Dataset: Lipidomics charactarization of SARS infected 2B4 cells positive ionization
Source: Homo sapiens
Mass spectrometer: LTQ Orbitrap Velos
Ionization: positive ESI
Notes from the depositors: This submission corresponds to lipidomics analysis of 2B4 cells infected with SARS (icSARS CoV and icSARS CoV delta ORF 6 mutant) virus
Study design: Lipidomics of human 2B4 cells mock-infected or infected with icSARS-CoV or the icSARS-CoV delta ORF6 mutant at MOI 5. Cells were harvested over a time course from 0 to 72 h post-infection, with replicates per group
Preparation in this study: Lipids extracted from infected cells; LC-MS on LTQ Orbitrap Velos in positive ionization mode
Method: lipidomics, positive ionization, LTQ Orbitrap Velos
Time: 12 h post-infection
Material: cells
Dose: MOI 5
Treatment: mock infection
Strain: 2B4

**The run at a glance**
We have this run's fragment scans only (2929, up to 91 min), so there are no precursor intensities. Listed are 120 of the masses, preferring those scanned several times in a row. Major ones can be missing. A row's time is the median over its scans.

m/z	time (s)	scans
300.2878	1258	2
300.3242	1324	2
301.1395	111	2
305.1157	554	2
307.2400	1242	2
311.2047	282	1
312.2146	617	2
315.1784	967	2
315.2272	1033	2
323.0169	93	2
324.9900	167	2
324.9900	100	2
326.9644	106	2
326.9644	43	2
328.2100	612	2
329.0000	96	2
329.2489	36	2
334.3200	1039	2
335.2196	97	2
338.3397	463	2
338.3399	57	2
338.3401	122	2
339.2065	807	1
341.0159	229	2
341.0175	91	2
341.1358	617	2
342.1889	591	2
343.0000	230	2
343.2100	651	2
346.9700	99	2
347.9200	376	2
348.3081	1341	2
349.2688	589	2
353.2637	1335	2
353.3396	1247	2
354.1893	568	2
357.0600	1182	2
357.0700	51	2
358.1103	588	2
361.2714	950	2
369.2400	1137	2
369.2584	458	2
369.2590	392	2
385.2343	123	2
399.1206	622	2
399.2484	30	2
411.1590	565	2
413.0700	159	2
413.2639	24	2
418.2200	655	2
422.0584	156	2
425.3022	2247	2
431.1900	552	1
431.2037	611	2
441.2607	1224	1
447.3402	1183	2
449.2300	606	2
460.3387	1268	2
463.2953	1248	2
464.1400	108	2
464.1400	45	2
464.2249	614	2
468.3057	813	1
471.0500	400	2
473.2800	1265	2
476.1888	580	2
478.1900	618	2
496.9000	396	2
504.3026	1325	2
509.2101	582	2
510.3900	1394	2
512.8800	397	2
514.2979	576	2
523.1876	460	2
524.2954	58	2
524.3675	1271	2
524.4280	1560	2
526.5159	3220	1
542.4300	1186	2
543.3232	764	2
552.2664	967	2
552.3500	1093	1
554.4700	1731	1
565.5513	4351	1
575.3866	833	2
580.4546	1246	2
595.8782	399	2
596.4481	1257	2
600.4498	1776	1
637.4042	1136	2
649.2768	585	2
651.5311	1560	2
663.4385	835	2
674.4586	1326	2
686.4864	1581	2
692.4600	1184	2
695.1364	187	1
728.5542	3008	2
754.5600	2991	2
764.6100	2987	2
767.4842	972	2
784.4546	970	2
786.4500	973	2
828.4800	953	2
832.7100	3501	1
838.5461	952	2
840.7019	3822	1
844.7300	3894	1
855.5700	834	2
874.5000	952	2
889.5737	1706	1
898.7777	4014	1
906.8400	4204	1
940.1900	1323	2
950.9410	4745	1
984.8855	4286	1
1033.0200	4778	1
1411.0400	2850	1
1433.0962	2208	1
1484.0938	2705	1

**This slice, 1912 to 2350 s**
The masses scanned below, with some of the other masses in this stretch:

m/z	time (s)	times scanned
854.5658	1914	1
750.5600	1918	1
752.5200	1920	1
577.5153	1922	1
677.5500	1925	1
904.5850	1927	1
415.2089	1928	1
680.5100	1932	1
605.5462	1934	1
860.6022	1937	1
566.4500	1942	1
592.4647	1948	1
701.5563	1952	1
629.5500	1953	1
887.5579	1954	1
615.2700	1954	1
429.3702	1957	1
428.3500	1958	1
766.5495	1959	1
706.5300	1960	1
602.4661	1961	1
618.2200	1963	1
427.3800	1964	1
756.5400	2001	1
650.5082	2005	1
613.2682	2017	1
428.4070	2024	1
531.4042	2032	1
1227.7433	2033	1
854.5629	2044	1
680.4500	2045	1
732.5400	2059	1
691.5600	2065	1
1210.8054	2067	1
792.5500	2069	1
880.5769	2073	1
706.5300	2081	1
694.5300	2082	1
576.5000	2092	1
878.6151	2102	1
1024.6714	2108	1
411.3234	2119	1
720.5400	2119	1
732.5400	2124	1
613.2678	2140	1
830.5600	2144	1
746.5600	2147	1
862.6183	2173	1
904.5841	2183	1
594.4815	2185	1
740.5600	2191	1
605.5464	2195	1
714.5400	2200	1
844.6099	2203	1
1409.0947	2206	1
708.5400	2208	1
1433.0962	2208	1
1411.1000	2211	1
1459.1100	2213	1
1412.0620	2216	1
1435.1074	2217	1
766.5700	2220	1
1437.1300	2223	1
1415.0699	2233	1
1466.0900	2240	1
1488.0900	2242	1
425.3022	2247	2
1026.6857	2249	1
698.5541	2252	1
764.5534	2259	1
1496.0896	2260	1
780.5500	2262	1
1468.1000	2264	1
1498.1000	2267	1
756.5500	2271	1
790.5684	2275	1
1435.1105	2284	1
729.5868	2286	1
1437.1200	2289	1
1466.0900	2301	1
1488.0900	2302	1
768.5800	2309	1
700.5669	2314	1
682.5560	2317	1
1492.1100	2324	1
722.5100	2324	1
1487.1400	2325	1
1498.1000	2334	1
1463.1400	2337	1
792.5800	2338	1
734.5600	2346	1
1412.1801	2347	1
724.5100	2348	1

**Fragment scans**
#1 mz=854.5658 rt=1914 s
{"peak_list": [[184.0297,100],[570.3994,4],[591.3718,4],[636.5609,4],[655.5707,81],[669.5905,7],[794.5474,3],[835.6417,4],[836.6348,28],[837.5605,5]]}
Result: A weak lead: PC 42:10, C50H80NO8P, [M+H]+.

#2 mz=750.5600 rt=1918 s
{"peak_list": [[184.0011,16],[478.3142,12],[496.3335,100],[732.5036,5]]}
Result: A weak lead: PC 32:0;O, C40H80NO9P, [M+H]+. This scan alone may not settle the call.
Peak formulas, by exact mass: 496.3335 C24H51NO7P+

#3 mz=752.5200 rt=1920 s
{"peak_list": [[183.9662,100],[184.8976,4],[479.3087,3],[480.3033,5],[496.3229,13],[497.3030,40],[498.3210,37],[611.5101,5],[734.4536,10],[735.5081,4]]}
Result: Formula candidates: C40H76NNaO8P+ 0.08.

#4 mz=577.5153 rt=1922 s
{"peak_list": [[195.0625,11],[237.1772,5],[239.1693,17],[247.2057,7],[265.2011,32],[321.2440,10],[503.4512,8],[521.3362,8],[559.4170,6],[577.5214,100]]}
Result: The ion is C37H69O4+. This scan alone may not settle the call.

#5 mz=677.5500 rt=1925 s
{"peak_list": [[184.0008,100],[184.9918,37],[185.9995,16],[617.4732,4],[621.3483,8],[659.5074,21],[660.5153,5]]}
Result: Probably SM 32:0;O2, C37H77N2O6P, as [M+H]+. This scan alone may not settle the call.

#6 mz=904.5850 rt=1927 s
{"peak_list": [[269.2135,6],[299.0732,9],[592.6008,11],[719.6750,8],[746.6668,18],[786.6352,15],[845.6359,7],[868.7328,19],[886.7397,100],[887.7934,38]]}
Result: Tentative composition C47H87NO13P+. Some main peaks are unassigned, so the spectrum may be mixed.

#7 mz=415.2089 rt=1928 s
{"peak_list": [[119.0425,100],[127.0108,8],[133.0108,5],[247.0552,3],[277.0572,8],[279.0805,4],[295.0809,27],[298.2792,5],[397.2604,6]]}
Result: Tentative composition C24H31O6+. This scan alone may not settle the call. Some main peaks are unassigned, so the spectrum may be mixed.

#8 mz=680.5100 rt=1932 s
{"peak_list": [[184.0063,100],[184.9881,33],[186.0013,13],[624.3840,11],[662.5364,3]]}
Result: Formula candidates: C36H76NO6P2+ 0.19.

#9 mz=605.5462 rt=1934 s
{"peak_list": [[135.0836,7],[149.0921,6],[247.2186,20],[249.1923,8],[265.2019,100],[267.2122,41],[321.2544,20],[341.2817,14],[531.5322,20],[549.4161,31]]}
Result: Tentative composition C39H73O4+. This scan alone may not settle the call.

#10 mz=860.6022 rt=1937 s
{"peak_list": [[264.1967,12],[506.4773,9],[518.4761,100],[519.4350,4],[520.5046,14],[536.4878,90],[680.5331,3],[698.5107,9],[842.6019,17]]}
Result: C46H86NO13+; most likely C46H85NO13 as [M+H]+. No structure assigned. This scan alone may not settle the call.
Peak formulas, by exact mass: 264.1967 C16H26NO2+; 518.4761 C30H64NO5+; 520.5046 C34H66NO2+; 842.6019 C46H84NO12+ loss of H2O

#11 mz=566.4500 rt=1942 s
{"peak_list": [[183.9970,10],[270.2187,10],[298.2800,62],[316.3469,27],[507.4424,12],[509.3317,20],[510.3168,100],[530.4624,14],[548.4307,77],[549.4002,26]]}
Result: Tentative composition C30H65NO6P+. This scan alone may not settle the call.

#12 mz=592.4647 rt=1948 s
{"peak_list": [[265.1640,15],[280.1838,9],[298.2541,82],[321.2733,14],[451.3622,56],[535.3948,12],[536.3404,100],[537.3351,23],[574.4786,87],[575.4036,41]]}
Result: The ion is C32H67NO6P+. This scan alone may not settle the call.

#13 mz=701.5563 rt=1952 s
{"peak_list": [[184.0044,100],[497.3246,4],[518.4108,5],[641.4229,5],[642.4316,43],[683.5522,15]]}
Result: C39H78N2O6P+; most likely C39H77N2O6P as [M+H]+. No structure assigned. This scan alone may not settle the call.
Peak formulas, by exact mass: 683.5522 C39H76N2O5P+ loss of H2O

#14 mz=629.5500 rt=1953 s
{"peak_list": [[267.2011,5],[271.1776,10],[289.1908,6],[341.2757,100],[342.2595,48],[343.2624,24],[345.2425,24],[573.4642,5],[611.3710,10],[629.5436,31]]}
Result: Tentative composition C41H73O4+. This scan alone may not settle the call. Some main peaks are unassigned, so the spectrum may be mixed.

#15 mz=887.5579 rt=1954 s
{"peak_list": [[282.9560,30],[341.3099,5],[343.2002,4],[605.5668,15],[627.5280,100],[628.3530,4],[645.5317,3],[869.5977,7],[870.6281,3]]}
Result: C47H84O13P+; most likely C47H83O13P as [M+H]+. No structure assigned.

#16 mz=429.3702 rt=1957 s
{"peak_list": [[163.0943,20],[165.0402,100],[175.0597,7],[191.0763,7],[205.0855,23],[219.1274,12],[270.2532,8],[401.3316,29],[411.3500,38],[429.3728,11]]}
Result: Tentative composition C29H49O2+. This scan alone may not settle the call. Some main peaks are unassigned, so the spectrum may be mixed.

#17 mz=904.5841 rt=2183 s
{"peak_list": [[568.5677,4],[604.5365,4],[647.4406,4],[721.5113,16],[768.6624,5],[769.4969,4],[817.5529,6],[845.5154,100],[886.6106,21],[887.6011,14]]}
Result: A weak lead: PI 38:4, C47H83O13P, [M+NH4]+. This scan alone may not settle the call.
Peak formulas, by exact mass: 568.5677 C36H74NO3+; 604.5365 C35H75NO4P+; 769.4969 C42H74O10P+; 817.5529 C44H82O11P+ loss of C3H5NO2; 845.5154 C44H78O13P+ loss of C3H9N

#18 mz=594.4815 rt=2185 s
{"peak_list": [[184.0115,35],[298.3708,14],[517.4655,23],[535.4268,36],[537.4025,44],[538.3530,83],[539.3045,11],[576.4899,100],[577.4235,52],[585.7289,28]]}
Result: The ion is C32H69NO6P+. This scan alone may not settle the call. Some main peaks are unassigned, so the spectrum may be mixed.

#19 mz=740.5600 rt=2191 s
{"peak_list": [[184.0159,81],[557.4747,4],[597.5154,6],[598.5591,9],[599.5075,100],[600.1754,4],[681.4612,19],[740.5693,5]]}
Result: Tentative composition C42H79NO7P+. This scan alone may not settle the call.

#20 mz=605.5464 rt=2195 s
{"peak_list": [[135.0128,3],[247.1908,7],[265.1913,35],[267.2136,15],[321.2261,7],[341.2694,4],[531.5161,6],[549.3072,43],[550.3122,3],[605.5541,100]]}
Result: The ion is C39H73O4+. This scan alone may not settle the call.

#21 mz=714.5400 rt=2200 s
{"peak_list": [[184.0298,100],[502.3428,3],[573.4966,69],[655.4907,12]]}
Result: Formula candidates: C40H77NO7P+ 0.33.

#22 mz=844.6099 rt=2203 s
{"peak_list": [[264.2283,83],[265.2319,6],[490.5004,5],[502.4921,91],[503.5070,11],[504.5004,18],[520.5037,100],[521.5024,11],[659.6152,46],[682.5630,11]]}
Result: Probably Hex2Cer 34:1;O2, C46H87NO13, as [M+H-H2O]+.
Peak formulas, by exact mass: 264.2283 C17H30NO+; 490.5004 C33H64NO+; 502.4921 C34H64NO+; 520.5037 C34H66NO2+; 659.6152 C40H83O6+; 682.5630 C40H76NO7+

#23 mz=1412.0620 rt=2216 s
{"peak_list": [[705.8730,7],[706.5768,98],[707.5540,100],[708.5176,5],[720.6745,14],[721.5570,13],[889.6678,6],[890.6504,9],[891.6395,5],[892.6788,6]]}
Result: Tentative composition C76H153N2O16P2+. This ion alone may not settle the call. Some main peaks are unassigned, so the spectrum may be mixed.

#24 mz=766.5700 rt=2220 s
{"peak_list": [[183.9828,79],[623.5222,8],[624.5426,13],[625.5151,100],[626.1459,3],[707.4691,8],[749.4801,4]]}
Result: Tentative composition C44H81NO7P+. This scan alone may not settle the call.
Peak formulas, by exact mass: 624.5426 C38H75NO3P+

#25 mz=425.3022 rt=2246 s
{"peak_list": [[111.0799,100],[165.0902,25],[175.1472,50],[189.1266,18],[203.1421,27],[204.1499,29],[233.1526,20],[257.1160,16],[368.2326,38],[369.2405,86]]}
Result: Formula candidates: C28H41O3+ 0.36; C21H46O6P+ 0.12. Losses from the precursor: C4H8 to 369.2405.

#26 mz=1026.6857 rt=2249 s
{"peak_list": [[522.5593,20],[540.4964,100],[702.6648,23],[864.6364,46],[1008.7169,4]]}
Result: Tentative composition C52H100NO18+. This scan alone may not settle the call. Some main peaks are unassigned, so the spectrum may be mixed.

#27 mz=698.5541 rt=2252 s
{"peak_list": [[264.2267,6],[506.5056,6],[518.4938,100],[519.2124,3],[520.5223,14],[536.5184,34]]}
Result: C40H76NO8+; most likely C40H75NO8 as [M+H]+. No structure assigned. Likely class: Sphingolipids.
Peak formulas, by exact mass: 518.4938 C34H64NO2+; 536.5184 C38H66N+

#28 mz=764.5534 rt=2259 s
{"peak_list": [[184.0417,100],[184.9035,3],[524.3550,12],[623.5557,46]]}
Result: A weak lead: PC 36:4, C44H80NO8P, [M+H-H2O]+.

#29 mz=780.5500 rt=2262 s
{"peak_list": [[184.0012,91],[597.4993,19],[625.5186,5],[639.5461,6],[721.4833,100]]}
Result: Probably PC 36:5, C44H78NO8P, as [M+H]+.
Peak formulas, by exact mass: 721.4833 C41H70O8P+ loss of C3H9N

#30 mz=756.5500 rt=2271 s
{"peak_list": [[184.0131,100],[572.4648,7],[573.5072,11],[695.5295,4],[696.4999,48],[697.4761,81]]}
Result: Formula candidates: C42H79NO8P+ 0.18. Losses from the precursor: C3H9N to 697.4761.

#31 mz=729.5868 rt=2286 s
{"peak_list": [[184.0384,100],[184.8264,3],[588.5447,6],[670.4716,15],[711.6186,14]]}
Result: C41H82N2O6P+; most likely C41H81N2O6P as [M+H]+. No structure assigned. This scan alone may not settle the call.
Peak formulas, by exact mass: 184.0384 C11H6NO2+; 588.5447 C35H75NO3P+

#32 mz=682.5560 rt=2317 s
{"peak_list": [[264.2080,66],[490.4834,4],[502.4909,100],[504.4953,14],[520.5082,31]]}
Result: Probably HexCer 34:1;O2, C40H77NO8, as [M+H-H2O]+. This scan alone may not settle the call.
Peak formulas, by exact mass: 502.4909 C34H64NO+; 520.5082 C34H66NO2+

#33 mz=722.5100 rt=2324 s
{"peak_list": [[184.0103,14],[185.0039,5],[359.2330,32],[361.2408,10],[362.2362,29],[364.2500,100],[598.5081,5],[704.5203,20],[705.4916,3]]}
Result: The ion is C41H73NO7P+. Likely class: Glycerophospholipids. This scan alone may not settle the call.

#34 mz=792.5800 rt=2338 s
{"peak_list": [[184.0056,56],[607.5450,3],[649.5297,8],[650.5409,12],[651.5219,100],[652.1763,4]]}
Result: Tentative composition C46H83NO7P+. This scan alone may not settle the call.
Peak formulas, by exact mass: 649.5297 C40H74O4P+

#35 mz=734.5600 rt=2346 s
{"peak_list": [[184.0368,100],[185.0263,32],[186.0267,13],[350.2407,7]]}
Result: Formula candidates: C40H81NO8P+ 0.13.

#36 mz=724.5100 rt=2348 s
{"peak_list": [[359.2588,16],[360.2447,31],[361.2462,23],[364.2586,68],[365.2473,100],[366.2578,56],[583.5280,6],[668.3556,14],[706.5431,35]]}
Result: Formula candidates: C44H70NO7+ 0.17.

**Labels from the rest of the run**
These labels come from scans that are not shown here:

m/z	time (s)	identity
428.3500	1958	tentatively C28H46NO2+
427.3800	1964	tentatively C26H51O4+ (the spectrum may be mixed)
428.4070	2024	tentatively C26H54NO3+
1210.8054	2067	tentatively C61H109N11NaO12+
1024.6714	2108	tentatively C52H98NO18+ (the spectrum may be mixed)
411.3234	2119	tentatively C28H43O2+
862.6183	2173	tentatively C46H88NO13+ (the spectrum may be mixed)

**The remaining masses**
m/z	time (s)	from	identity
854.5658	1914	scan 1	tentatively PC 42:10, C50H80NO8P [M+H]+
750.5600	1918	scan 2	tentatively PC 32:0;O, C40H80NO9P [M+H]+
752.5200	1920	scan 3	no label
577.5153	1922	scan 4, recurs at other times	probably C37H69O4+ (perhaps background, or a peak's tail)
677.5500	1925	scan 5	likely SM 32:0;O2, C37H77N2O6P [M+H]+
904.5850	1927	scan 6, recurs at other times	tentatively C47H87NO13P+ (the spectrum may be mixed) (perhaps background, or a peak's tail)
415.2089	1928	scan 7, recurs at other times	tentatively C24H31O6+ (the spectrum may be mixed) (perhaps background, or a peak's tail)
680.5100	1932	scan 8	no label
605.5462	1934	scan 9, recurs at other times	tentatively C39H73O4+ (perhaps background, or a peak's tail)
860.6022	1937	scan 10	probably C46H85NO13 [M+H]+
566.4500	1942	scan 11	tentatively C30H65NO6P+
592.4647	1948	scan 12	probably C32H67NO6P+
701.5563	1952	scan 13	probably C39H77N2O6P [M+H]+
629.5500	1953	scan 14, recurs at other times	tentatively C41H73O4+ (the spectrum may be mixed) (perhaps background, or a peak's tail)
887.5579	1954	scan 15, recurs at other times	probably C47H83O13P [M+H]+ (perhaps background, or a peak's tail)
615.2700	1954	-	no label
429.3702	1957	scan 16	tentatively C29H49O2+ (the spectrum may be mixed)
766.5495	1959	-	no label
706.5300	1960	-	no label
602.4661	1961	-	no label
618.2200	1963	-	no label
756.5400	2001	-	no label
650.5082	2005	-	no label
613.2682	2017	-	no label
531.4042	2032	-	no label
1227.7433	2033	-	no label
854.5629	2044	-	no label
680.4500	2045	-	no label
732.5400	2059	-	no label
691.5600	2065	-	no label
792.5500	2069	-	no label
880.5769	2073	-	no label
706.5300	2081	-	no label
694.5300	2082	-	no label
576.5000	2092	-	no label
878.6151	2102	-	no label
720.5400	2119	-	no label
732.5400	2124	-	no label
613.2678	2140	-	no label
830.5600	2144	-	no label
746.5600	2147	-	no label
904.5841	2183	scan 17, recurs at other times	tentatively PI 38:4, C47H83O13P [M+NH4]+ (perhaps background, or a peak's tail)
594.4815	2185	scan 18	probably C32H69NO6P+ (the spectrum may be mixed)
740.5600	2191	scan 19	tentatively C42H79NO7P+
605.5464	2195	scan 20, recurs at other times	probably C39H73O4+ (perhaps background, or a peak's tail)
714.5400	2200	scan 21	no label
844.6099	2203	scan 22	likely Hex2Cer 34:1;O2, C46H87NO13 [M+H-H2O]+
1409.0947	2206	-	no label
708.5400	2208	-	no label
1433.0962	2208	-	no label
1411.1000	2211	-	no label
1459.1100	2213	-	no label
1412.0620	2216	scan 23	tentatively C76H153N2O16P2+ (the spectrum may be mixed)
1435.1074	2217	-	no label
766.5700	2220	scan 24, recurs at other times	tentatively C44H81NO7P+ (perhaps background, or a peak's tail)
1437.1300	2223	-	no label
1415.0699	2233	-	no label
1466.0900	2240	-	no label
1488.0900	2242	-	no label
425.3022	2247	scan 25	no label
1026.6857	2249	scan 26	tentatively C52H100NO18+ (the spectrum may be mixed)
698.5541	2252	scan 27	probably C40H75NO8 [M+H]+
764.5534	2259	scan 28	tentatively PC 36:4, C44H80NO8P [M+H-H2O]+
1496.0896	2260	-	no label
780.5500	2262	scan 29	likely PC 36:5, C44H78NO8P [M+H]+
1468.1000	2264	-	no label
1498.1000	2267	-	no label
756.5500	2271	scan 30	no label
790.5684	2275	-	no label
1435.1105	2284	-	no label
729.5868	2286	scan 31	probably C41H81N2O6P [M+H]+
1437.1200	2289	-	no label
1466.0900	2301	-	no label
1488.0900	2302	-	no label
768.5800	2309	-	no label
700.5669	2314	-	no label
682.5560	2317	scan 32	likely HexCer 34:1;O2, C40H77NO8 [M+H-H2O]+
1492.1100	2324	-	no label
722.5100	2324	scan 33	probably C41H73NO7P+
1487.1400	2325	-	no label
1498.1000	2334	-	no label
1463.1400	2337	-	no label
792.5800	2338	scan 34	tentatively C46H83NO7P+
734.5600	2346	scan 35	no label
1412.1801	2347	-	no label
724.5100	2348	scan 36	no label